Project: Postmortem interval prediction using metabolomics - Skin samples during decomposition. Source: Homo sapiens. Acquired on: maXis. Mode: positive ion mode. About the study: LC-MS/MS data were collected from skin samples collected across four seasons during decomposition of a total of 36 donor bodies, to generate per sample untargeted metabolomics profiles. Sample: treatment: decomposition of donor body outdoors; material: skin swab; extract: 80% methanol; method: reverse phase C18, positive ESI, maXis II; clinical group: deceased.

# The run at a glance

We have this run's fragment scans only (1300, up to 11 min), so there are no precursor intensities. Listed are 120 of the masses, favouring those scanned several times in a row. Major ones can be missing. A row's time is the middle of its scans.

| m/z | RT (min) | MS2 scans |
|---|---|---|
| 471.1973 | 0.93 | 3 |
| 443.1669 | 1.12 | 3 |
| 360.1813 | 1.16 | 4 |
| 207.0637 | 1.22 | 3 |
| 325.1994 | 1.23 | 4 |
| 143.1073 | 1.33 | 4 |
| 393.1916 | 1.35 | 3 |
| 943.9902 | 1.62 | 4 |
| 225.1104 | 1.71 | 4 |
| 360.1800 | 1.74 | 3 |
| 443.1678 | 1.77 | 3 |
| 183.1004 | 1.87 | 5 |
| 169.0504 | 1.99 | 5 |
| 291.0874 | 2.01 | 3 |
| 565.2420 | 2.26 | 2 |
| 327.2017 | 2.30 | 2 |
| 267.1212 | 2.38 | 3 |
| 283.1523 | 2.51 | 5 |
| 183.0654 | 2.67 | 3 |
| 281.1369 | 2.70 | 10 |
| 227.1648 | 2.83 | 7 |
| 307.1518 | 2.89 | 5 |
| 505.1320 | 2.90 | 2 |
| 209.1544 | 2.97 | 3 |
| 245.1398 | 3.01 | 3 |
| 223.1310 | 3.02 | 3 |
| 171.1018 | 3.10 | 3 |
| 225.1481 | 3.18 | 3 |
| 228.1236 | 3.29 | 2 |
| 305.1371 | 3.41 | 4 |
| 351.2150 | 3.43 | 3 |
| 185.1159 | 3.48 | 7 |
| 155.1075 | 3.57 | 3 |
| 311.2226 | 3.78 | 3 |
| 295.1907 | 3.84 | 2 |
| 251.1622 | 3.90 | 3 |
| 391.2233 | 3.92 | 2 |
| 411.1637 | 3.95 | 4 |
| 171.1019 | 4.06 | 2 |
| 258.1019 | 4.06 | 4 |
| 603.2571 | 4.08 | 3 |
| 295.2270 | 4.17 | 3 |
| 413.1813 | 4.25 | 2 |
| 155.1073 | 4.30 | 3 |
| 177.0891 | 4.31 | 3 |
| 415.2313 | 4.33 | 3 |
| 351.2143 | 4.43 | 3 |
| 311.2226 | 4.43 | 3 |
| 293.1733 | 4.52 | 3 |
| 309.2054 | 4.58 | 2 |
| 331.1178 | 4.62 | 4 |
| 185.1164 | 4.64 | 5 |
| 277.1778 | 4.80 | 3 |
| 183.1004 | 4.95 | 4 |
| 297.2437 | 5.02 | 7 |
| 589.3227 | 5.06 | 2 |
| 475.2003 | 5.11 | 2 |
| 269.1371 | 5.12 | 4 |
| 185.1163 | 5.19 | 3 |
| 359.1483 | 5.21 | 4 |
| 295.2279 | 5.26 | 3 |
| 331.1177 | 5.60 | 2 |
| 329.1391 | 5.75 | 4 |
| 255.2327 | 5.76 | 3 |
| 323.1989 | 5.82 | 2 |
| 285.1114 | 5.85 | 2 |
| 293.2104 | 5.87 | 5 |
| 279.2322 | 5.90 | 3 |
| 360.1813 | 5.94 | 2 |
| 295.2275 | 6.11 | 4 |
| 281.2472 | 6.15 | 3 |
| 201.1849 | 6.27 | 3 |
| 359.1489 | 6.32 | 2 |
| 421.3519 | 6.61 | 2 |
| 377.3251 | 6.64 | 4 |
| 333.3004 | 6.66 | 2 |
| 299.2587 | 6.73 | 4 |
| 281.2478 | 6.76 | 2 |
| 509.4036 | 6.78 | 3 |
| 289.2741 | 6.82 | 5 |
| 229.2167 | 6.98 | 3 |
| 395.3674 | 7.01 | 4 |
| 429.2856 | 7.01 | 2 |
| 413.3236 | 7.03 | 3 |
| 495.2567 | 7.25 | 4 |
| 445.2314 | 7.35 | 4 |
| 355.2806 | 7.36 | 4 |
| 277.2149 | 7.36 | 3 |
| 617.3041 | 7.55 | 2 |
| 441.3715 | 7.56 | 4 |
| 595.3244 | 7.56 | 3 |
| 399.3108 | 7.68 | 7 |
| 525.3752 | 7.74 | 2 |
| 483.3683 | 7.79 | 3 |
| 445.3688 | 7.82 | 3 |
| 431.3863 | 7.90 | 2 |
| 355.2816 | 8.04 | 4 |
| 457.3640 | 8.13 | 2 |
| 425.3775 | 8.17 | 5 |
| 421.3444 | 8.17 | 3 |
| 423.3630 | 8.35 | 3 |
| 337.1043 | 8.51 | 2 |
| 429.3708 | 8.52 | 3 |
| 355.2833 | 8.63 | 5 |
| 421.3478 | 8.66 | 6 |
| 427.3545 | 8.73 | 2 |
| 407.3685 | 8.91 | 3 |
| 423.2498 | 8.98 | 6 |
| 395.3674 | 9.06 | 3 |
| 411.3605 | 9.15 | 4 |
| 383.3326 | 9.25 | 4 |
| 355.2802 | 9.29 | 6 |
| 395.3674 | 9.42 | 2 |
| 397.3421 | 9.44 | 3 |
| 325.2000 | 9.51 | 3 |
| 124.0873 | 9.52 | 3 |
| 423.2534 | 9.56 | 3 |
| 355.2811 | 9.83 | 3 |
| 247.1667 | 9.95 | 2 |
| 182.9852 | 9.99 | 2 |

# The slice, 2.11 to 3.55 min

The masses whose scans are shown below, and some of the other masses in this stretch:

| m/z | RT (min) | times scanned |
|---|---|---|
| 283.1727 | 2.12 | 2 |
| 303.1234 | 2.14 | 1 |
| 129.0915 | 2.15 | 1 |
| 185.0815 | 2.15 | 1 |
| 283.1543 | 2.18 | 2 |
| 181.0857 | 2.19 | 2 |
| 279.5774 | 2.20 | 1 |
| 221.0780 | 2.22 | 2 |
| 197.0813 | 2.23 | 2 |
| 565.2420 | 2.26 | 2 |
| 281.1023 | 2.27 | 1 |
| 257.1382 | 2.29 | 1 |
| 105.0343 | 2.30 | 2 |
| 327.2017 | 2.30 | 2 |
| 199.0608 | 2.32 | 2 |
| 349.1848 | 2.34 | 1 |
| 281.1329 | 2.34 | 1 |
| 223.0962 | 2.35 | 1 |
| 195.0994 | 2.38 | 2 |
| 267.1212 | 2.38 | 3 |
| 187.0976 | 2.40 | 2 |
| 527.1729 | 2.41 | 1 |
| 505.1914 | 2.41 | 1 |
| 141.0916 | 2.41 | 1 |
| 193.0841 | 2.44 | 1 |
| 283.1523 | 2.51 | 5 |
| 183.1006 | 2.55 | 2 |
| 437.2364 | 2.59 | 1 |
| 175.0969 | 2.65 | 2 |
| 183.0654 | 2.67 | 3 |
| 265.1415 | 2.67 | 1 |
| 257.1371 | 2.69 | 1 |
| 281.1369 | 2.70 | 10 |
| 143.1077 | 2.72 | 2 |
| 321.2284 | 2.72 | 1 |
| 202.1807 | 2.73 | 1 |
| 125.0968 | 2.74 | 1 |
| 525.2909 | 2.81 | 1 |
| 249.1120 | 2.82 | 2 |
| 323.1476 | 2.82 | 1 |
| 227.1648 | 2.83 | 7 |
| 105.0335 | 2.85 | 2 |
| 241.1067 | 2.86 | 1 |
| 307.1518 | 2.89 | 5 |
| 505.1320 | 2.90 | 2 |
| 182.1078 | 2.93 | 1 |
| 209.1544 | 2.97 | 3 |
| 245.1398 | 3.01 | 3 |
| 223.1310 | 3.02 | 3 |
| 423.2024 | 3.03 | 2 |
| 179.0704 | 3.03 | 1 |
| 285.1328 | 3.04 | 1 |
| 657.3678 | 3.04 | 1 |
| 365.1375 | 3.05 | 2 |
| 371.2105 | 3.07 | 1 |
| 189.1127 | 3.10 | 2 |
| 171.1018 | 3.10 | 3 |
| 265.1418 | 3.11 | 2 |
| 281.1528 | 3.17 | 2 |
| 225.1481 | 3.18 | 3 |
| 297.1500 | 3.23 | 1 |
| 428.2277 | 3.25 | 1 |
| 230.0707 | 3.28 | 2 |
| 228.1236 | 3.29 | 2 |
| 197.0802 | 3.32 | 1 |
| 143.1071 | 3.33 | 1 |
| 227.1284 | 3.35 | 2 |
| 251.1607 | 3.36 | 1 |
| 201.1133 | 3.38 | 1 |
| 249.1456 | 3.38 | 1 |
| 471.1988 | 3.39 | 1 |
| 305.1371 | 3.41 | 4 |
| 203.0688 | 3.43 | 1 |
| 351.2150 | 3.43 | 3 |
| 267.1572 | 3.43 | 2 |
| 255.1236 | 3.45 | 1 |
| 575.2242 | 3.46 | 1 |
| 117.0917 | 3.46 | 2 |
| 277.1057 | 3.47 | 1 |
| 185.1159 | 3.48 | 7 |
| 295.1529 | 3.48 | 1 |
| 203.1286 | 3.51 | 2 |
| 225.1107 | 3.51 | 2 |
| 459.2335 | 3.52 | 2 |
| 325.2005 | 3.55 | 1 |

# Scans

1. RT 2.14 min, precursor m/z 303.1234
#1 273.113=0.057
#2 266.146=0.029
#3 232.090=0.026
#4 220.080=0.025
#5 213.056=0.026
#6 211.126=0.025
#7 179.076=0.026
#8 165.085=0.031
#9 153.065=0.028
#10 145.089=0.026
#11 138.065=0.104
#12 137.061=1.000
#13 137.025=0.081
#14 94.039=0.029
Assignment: C17H19O5+; most likely C17H18O5 as [M+H]+. No structure assigned. A better scan would help confirm this.

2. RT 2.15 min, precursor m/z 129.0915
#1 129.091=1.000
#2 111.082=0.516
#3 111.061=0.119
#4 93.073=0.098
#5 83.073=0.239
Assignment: Neutral losses: H2O to 111.082. C7H13O2+; most likely C7H12O2 as [M+H]+. No structure assigned.
Chance of each structure for C7H12O2 [M+H]+: 5-propyloxolan-2-one, CCCC1CCC(=O)O1, p=26%; 2-hydroxy-2,3-dimethylcyclopentan-1-one, CC1CCC(=O)C1(C)O, p=7%; 1,4-dimethyl-2,3-dioxabicyclo[2.2.1]heptane, CC12CCC(C)(C1)OO2, p=4%; something else, p=63%

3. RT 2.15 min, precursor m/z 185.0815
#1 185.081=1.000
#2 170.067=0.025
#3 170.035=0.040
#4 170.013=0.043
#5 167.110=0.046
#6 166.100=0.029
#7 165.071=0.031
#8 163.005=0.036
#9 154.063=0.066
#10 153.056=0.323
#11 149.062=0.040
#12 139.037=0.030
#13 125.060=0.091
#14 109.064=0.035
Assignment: Neutral losses: CH4O to 153.056, 2 H2O to 149.062, C2H4O2 to 125.060. Fragment formulas: 153.056 C8H9O3+, 125.060 C7H9O2+. C9H13O4+; most likely C9H12O4 as [M+H]+. No structure assigned.
Chance of each structure for C9H12O4 [M+H]+: 3,4,5-Trimethoxyphenol, COc1cc(O)cc(OC)c1OC, p=37%; 2,4,5-trimethoxyphenol, COc1cc(OC)c(OC)cc1O, p=3%; something else, p=60%

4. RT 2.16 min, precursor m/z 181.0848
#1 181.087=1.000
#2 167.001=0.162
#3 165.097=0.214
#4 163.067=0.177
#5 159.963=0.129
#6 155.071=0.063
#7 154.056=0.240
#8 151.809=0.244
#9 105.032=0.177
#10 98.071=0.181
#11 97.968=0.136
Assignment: Ion formula C10H13O3+; adduct and structure open. A better scan would help confirm this.

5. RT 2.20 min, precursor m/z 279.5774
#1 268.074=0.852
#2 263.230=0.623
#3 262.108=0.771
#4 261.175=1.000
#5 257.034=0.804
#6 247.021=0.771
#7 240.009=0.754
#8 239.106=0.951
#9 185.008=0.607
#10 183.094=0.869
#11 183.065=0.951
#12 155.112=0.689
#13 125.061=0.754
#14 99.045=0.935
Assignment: No formula scored well. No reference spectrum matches.

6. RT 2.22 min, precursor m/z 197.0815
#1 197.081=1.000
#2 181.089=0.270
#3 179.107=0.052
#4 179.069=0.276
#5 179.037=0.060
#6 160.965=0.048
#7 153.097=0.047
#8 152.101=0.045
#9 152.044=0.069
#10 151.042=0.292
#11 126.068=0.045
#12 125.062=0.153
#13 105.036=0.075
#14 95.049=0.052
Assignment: Ion formula C10H13O4+; adduct and structure open. A better scan would help confirm this.

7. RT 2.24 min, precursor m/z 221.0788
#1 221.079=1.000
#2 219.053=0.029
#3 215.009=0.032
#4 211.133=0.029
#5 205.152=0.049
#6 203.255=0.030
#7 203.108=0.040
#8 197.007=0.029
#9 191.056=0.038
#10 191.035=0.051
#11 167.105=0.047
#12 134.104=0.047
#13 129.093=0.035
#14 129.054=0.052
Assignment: Ion formula probably C10H14NaO4+. This ion alone may not settle the call.

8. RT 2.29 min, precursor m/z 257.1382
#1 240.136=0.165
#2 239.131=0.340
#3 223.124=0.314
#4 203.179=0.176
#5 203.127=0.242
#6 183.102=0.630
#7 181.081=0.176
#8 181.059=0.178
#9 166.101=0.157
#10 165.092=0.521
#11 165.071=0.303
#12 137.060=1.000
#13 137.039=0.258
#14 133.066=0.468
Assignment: Fragments: 203.127 C10H19O4+, 183.102 C10H15O3+, 165.092 C10H13O2+, 137.060 C8H9O2+, 133.066 C9H9O+. Ion formula probably C13H21O5+.

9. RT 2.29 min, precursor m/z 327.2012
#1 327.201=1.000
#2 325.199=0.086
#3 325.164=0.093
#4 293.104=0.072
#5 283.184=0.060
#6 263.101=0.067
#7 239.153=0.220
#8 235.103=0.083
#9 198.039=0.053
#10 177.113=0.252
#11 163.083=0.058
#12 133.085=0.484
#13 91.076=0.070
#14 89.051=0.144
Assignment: Fragments: 177.113 C8H17O4+, 133.085 C6H13O3+. Tentatively heptaethylene glycol, OCCOCCOCCOCCOCCOCCOCCO (C14H30O8, [M+H]+).

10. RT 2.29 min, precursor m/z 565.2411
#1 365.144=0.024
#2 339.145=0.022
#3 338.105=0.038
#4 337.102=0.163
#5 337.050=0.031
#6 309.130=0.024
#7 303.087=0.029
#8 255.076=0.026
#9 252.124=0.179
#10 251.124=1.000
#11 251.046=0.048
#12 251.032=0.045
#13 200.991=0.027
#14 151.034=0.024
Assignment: Peaks explained: 337.102 C18H18NaO5+, 251.124 C12H20NaO4+. Ion formula probably C30H38NaO9+.

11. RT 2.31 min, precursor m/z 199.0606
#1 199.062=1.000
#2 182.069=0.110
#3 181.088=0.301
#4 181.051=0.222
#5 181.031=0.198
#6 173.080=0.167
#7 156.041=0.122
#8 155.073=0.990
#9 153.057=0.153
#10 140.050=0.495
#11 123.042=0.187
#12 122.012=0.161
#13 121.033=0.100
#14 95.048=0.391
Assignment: Neutral losses: H2O to 181.051, CO2 to 155.073, CH2O2 to 153.057. Assigned product ions: 181.051 C9H9O4+, 95.048 C6H7O+. C9H11O5+; most likely C9H10O5 as [M+H]+. No structure assigned.

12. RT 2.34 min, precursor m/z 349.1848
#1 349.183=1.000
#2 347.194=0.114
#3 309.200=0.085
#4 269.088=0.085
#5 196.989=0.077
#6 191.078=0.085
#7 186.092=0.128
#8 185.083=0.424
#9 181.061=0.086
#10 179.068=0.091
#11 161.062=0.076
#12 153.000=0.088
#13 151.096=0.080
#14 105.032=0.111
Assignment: Comes out with scan 9, and together they fit one molecule, C14H30O8, as [M+H]+ there and [M+Na]+ here. The ion is then C14H30NaO8+.

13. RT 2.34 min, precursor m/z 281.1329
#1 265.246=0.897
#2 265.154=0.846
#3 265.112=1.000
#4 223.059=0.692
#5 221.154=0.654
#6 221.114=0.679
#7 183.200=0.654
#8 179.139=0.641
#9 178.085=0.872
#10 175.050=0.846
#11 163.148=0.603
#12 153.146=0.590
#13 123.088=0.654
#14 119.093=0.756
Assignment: Neutral losses: C2H4O2 to 221.114. Ion formula probably C13H22NaO5+. This ion alone may not settle the call.

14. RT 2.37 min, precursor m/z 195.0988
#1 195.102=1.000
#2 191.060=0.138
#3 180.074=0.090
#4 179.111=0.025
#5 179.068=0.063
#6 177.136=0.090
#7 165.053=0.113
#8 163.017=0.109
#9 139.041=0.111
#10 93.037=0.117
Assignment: Ion formula probably C11H15O3+. A better scan would help confirm this.

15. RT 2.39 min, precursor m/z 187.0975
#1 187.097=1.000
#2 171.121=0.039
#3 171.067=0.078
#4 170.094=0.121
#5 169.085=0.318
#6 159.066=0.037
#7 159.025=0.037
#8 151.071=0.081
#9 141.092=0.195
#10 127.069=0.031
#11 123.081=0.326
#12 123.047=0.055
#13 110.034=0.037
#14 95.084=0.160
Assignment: Neutral losses: C2H4 to 159.066, CH2O2 to 141.092, CH2O2 + H2O to 123.081. Fragment formulas: 169.085 C9H13O3+, 141.092 C8H13O2+, 123.081 C8H11O+. C9H15O4+; most likely C9H14O4 as [M+H]+. No structure assigned.

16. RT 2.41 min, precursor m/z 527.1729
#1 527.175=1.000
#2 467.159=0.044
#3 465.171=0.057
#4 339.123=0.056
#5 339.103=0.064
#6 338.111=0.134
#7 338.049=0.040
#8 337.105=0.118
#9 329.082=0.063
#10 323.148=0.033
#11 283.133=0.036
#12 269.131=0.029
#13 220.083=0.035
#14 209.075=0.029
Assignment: Ion formula probably C22H32NaO13+. This ion alone may not settle the call.

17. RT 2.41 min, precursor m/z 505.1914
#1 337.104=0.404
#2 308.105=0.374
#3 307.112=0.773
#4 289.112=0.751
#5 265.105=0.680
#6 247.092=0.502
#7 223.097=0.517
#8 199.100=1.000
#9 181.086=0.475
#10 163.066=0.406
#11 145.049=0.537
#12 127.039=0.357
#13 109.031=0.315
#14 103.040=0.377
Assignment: Neutral losses: C12H20O10 to 181.086. Ion formula probably C22H33O13+. A better scan would help confirm this. Much of the strong signal is not assigned to this ion.

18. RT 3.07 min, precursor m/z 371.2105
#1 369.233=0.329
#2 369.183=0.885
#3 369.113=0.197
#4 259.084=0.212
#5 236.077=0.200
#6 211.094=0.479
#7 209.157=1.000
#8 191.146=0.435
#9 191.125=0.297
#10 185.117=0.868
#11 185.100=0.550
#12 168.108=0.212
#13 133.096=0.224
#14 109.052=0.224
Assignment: Neutral losses: C6H10O5 to 209.157, C6H12O6 to 191.146. By mass alone: 133.096 C5H13N2O2+. No formula scored well. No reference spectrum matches.

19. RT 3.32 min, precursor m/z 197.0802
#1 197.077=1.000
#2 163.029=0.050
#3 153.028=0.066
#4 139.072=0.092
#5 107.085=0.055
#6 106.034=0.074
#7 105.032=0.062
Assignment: C8H14NaO4+; most likely C8H14O4 as [M+Na]+. No structure assigned. This ion alone may not settle the call.

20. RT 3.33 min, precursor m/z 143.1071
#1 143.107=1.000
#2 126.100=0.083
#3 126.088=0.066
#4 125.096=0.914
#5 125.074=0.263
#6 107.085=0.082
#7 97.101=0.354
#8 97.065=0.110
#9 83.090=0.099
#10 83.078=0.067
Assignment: Neutral losses: H2O to 125.096, CH2O2 to 97.101, C2H6O to 97.065. Peaks explained: 125.096 C8H13O+, 107.085 C8H11+, 97.101 C7H13+, 97.065 C6H9O+. C8H15O2+; most likely C8H14O2 as [M+H]+. No structure assigned.
Chance of each structure for C8H14O2 [M+H]+: CCCC1CCCC(=O)O1, p=11%; 4,5,6-trimethyloxan-2-one, CC1CC(=O)OC(C)C1C, p=9%; Cyclohexylacetic acid, O=C(O)CC1CCCCC1, p=8%; 6-ethyl-4-methyloxan-2-one, CCC1CC(C)CC(=O)O1, p=6%; gamma-Octanolactone, CCCCC1CCC(=O)O1, p=6%; something else, p=60%

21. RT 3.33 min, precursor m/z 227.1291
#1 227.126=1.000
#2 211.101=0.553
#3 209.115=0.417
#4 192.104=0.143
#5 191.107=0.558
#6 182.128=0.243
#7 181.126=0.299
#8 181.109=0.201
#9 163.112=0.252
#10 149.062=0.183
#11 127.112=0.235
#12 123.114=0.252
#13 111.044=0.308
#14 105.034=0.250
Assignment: Neutral losses: CH2O2 to 181.126, CH2O2 + H2O to 163.112. Ion formula C12H19O4+; adduct and structure open. A better scan would help confirm this.

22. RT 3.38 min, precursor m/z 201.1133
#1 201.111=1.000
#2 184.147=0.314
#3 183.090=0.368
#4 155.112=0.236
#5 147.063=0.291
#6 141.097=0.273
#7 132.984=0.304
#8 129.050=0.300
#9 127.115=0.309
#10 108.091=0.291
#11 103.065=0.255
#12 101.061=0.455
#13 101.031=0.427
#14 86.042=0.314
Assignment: Ion formula C10H17O4+; adduct and structure open. A better scan would help confirm this. Much of the strong signal is not assigned to this ion.

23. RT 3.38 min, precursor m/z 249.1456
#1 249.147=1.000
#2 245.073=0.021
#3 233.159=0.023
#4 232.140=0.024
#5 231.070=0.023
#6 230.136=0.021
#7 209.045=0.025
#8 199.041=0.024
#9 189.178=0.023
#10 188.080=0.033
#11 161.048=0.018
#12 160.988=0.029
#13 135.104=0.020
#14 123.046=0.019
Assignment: Ion formula probably C15H21O3+. A better scan would help confirm this.

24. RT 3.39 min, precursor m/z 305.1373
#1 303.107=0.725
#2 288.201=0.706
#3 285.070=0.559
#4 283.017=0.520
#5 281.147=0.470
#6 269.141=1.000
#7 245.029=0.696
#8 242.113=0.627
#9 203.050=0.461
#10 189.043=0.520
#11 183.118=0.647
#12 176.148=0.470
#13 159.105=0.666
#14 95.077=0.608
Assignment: Ion formula probably C15H22NaO5+. This ion alone may not settle the call.

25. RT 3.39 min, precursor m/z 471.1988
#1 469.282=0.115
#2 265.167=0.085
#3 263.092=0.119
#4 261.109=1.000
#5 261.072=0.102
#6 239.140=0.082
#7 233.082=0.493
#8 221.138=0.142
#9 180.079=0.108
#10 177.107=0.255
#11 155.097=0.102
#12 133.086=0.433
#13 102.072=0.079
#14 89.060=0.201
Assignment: C24H32NaO8+; most likely C24H32O8 as [M+Na]+. No structure assigned. A better scan would help confirm this.

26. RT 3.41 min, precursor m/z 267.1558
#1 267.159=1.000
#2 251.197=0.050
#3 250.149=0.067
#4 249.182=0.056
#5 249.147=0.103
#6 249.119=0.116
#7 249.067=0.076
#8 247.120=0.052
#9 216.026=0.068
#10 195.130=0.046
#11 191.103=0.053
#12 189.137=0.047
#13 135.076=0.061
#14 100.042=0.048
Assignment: Neutral losses: H2O to 249.147. Ion formula probably C15H23O4+. A better scan would help confirm this.

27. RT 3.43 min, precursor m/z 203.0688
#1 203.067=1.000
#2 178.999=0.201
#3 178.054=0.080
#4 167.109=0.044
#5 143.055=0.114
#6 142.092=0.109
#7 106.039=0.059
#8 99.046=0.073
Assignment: Ion formula probably C10H12NaO3+. This ion alone may not settle the call.

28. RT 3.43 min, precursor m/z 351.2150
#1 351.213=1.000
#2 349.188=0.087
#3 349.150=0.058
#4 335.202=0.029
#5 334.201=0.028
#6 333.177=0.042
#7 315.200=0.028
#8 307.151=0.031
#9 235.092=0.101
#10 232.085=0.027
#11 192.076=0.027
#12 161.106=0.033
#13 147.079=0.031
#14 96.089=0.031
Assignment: Ion formula probably C18H32NaO5+. This ion alone may not settle the call.

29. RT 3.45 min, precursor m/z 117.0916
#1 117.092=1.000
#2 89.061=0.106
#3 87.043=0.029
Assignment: Neutral losses: C2H4 to 89.061. Assigned ions: 89.061 C4H9O2+, 87.043 C4H7O2+. C6H13O2+; most likely C6H12O2 as [M+H]+. No structure assigned.
Chance of each structure for C6H12O2 [M+H]+: Ethyl isobutyrate, CCOC(=O)C(C)C, p=23%; Methyl (R)-2-methylbutanoate, CCC(C)C(=O)OC, p=7%; Methyl pentanoate, CCCCC(=O)OC, p=7%; CCC(C)CC(=O)O, p=6%; Butyl acetate, CCCCOC(C)=O, p=5%; something else, p=52%

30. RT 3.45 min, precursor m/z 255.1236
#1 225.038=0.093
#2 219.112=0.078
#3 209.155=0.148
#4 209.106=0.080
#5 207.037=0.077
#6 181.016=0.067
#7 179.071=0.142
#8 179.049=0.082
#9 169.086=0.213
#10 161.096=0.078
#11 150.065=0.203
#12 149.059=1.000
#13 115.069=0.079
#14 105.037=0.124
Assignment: Ion formula probably C13H19O5+. A better scan would help confirm this.

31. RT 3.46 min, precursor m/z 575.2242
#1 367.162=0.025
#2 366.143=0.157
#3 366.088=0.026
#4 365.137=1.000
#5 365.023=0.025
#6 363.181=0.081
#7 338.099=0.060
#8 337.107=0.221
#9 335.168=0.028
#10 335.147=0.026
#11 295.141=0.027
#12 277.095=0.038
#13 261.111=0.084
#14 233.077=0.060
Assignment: C31H36NaO9+; most likely C31H36O9 as [M+Na]+. No structure assigned. A better scan would help confirm this.

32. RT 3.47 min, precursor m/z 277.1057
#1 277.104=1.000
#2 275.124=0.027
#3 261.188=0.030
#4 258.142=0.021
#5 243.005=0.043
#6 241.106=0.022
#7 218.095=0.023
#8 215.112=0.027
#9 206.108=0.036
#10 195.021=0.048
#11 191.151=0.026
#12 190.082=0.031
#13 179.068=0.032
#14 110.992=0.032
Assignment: Ion formula C13H18NaO5+; adduct and structure open. This ion alone may not settle the call.

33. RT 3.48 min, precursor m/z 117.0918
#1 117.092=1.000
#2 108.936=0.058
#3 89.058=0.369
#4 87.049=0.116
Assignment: C6H13O2+; most likely C6H12O2 as [M+H]+. No structure assigned. A better scan would help confirm this.
Chance of each structure for C6H12O2 [M+H]+: ethyl butanoate, CCCC(=O)OCC, p=23%; Butyl acetate, CCCCOC(C)=O, p=12%; Ethyl isobutyrate, CCOC(=O)C(C)C, p=11%; something else, p=54%

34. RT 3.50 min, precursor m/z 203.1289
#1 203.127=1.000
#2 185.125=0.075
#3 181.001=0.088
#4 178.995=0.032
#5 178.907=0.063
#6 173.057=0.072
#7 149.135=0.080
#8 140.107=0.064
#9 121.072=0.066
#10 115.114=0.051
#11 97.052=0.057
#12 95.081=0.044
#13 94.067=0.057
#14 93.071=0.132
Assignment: Ion formula C10H19O4+; adduct and structure open. A better scan would help confirm this.

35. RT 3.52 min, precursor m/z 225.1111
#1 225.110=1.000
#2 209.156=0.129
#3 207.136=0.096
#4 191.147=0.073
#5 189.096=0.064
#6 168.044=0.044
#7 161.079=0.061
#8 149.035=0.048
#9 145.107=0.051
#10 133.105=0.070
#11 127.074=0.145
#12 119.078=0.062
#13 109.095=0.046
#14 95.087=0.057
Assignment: Ion formula C12H17O4+; adduct and structure open. A better scan would help confirm this.

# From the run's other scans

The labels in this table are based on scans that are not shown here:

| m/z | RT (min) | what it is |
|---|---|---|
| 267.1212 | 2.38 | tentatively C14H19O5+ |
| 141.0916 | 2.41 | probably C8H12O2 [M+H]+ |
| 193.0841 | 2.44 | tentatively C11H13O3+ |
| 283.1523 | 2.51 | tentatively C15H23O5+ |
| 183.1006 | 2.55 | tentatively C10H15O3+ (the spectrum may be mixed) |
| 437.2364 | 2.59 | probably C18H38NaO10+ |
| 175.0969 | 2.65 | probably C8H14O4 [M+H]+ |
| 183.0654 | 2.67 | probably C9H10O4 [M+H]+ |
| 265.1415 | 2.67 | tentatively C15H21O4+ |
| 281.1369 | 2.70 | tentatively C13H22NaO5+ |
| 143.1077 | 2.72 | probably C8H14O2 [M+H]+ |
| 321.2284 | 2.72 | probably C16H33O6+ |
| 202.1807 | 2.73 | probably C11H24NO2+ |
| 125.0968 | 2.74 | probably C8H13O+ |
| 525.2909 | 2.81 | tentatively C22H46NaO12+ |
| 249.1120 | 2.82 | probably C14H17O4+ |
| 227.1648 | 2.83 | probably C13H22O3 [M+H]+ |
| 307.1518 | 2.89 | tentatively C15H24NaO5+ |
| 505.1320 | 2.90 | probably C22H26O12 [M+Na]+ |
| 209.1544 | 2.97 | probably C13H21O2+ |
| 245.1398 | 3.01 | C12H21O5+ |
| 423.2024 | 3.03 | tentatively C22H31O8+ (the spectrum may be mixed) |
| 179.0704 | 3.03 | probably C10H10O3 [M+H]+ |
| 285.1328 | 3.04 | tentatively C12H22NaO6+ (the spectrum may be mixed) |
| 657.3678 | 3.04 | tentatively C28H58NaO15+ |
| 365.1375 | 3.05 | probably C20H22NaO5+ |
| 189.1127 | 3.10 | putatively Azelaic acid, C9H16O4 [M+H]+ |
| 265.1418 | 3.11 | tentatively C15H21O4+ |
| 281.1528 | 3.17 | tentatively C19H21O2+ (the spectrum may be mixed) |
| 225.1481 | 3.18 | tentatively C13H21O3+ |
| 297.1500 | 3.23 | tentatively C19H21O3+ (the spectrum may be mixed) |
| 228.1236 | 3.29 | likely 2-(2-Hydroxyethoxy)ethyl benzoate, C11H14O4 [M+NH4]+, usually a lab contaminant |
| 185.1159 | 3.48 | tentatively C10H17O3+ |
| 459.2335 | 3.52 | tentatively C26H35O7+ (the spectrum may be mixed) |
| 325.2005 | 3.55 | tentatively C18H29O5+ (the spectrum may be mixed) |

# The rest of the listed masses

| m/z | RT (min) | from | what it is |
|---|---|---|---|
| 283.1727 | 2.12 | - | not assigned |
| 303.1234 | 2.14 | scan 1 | probably C17H18O5 [M+H]+ |
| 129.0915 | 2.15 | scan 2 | probably C7H12O2 [M+H]+ |
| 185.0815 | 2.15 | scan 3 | probably C9H12O4 [M+H]+ |
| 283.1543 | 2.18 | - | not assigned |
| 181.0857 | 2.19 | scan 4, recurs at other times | probably C10H13O3+ (perhaps background, or a peak's tail) |
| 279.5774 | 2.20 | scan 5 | not assigned |
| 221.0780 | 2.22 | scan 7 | tentatively C10H14NaO4+ |
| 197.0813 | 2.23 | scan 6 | probably C10H13O4+ |
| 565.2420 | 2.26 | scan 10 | tentatively C30H38NaO9+ |
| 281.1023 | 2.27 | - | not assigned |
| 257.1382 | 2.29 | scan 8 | tentatively C13H21O5+ |
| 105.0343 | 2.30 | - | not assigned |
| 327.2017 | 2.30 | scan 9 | tentatively heptaethylene glycol, C14H30O8 [M+H]+, usually a lab contaminant |
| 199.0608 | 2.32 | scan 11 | probably C9H10O5 [M+H]+ |
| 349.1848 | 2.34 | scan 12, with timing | probably [M+Na]+ of the molecule that gives 327.2017 (tentatively heptaethylene glycol), usually a lab contaminant |
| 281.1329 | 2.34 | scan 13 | tentatively C13H22NaO5+ |
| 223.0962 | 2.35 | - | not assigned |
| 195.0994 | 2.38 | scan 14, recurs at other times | tentatively C11H15O3+ (perhaps background, or a peak's tail) |
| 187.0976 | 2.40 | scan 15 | probably C9H14O4 [M+H]+ |
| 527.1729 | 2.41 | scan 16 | tentatively C22H32NaO13+ |
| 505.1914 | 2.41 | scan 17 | tentatively C22H33O13+ (the spectrum may be mixed) |
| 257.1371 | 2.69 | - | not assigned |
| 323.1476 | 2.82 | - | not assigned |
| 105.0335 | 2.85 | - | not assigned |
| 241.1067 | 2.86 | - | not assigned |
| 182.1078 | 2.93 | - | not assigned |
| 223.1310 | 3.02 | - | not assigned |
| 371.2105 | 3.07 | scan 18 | not assigned |
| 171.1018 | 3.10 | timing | probably [M+H-H2O]+ of the molecule that gives 189.1127 (putatively Azelaic acid) |
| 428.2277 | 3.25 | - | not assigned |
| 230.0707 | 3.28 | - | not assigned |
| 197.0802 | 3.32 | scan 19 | probably C8H14O4 [M+Na]+ |
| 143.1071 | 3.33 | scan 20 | probably C8H14O2 [M+H]+ |
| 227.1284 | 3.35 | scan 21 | probably C12H19O4+ |
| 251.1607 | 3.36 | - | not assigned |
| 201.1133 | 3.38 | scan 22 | probably C10H17O4+ (the spectrum may be mixed) |
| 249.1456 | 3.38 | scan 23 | tentatively C15H21O3+ |
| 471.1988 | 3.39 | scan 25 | probably C24H32O8 [M+Na]+ |
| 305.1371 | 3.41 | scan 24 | tentatively C15H22NaO5+ |
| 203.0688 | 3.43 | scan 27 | tentatively C10H12NaO3+ |
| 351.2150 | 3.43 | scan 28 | tentatively C18H32NaO5+ |
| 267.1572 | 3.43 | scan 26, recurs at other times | tentatively C15H23O4+ (perhaps background, or a peak's tail) |
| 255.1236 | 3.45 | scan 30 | tentatively C13H19O5+ |
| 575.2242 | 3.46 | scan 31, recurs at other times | probably C31H36O9 [M+Na]+ (perhaps background, or a peak's tail) |
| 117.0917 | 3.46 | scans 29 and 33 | probably C6H12O2 [M+H]+ |
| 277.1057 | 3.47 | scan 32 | probably C13H18NaO5+ |
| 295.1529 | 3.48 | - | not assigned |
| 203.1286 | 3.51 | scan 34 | probably C10H19O4+ |
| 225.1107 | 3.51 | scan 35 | probably C12H17O4+ |

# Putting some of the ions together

- At 2.30 min, 2 masses probably come from one molecule, tentatively heptaethylene glycol (C14H30O8), usually a lab contaminant: 327.2017 [M+H]+ and 349.1848 [M+Na]+.
- At 3.10 min, 2 masses probably come from one molecule, putatively Azelaic acid (C9H16O4): 189.1127 [M+H]+ and 171.1018 [M+H-H2O]+.